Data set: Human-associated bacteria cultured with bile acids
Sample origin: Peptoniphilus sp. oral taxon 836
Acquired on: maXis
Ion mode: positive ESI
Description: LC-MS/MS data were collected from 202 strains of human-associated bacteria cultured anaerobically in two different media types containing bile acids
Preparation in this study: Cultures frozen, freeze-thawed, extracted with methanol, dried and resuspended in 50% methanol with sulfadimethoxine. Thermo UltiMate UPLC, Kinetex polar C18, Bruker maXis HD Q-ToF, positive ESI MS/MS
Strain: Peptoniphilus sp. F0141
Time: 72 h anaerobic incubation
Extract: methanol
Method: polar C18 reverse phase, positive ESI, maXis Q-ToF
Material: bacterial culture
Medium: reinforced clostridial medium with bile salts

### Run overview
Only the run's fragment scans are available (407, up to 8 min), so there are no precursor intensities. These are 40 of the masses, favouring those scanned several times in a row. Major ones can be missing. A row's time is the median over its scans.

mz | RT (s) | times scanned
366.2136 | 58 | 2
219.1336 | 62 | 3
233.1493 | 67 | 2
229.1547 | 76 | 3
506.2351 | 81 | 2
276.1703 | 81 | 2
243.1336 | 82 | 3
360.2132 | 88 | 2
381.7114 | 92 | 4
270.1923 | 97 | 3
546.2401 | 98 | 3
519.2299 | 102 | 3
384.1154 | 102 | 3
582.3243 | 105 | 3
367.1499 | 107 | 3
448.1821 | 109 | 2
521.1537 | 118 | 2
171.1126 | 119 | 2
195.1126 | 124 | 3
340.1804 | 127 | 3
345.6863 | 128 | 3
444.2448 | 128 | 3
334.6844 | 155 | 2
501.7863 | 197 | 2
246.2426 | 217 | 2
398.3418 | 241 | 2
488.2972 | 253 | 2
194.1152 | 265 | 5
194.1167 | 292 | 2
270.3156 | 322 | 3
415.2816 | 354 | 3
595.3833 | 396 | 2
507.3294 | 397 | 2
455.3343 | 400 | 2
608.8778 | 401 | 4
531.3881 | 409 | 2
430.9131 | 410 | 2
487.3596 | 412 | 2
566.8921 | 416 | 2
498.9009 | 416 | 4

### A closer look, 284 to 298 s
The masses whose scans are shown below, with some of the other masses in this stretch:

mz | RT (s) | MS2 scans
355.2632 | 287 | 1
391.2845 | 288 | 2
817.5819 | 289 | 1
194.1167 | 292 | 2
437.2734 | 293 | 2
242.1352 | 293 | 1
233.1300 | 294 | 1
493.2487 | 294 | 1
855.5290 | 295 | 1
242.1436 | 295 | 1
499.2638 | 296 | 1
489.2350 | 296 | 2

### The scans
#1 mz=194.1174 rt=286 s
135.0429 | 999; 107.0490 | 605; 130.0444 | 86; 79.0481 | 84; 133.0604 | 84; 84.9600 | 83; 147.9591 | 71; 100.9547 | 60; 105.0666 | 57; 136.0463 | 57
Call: Composition C11H16NO2+; not identified further. This scan alone may not settle the call.

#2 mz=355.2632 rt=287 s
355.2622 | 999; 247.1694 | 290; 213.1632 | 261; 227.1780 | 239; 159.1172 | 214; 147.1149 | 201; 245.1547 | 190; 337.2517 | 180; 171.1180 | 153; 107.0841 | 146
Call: Composition C24H35O2+; not identified further.

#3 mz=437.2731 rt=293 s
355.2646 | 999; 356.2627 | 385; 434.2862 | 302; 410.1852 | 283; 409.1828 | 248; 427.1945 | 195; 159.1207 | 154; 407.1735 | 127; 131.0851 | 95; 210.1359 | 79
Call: Best ion formula, uncertain: C25H41O4S+. This scan alone may not settle the call. Much of the strong signal is not assigned to this ion.

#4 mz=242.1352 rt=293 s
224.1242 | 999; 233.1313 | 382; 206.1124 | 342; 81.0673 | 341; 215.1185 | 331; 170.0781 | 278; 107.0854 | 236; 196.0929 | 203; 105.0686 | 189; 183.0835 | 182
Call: Mass differences fit H2O to 224.1242, C2H6O to 196.0929. No confident formula. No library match.

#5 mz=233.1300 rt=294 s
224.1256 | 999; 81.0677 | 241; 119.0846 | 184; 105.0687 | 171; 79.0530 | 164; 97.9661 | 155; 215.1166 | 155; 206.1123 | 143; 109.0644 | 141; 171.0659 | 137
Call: Fragments with one fitting formula: 119.0846 C9H11+. No confident formula. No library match.

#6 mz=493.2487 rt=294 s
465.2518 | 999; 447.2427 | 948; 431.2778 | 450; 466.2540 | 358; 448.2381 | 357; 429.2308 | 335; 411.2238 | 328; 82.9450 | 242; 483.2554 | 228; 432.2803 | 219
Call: Mass differences fit CO to 465.2518, CH2O2 to 447.2427, CH2O2 + H2O to 429.2308. No confident formula. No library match.

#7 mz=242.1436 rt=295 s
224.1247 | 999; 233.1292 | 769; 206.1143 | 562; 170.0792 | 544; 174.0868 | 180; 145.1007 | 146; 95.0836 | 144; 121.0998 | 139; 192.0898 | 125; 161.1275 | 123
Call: No confident formula. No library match.

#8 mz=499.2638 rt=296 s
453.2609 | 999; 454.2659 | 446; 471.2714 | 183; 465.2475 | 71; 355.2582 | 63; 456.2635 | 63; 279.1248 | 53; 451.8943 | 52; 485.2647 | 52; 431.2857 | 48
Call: Best ion formula, uncertain: C27H40NaO7+. This scan alone may not settle the call. Estimated probability 0.81.
Peaks: 453.2609 = C26H38NaO5+ loss of CH2O2 | 471.2714 = C26H40NaO6+ loss of CO

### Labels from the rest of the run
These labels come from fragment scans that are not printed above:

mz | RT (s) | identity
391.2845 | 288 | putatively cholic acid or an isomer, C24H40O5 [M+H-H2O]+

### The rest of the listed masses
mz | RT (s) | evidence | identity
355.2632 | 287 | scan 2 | probably C24H35O2+
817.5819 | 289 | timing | probably [2M+H]+ of the molecule that gives 391.2845 (putatively cholic acid or an isomer)
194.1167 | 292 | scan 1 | probably C11H16NO2+
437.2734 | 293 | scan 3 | tentatively C25H41O4S+ (the spectrum may be mixed)
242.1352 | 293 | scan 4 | unlabelled
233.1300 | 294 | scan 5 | unlabelled
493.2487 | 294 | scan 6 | unlabelled
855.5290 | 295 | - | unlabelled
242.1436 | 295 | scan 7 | unlabelled
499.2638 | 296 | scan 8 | tentatively C27H40NaO7+
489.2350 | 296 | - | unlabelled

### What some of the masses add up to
- At 288 s, 2 masses probably come from one molecule, putatively cholic acid or an isomer (C24H40O5): 391.2845 [M+H-H2O]+ and 817.5819 [2M+H]+.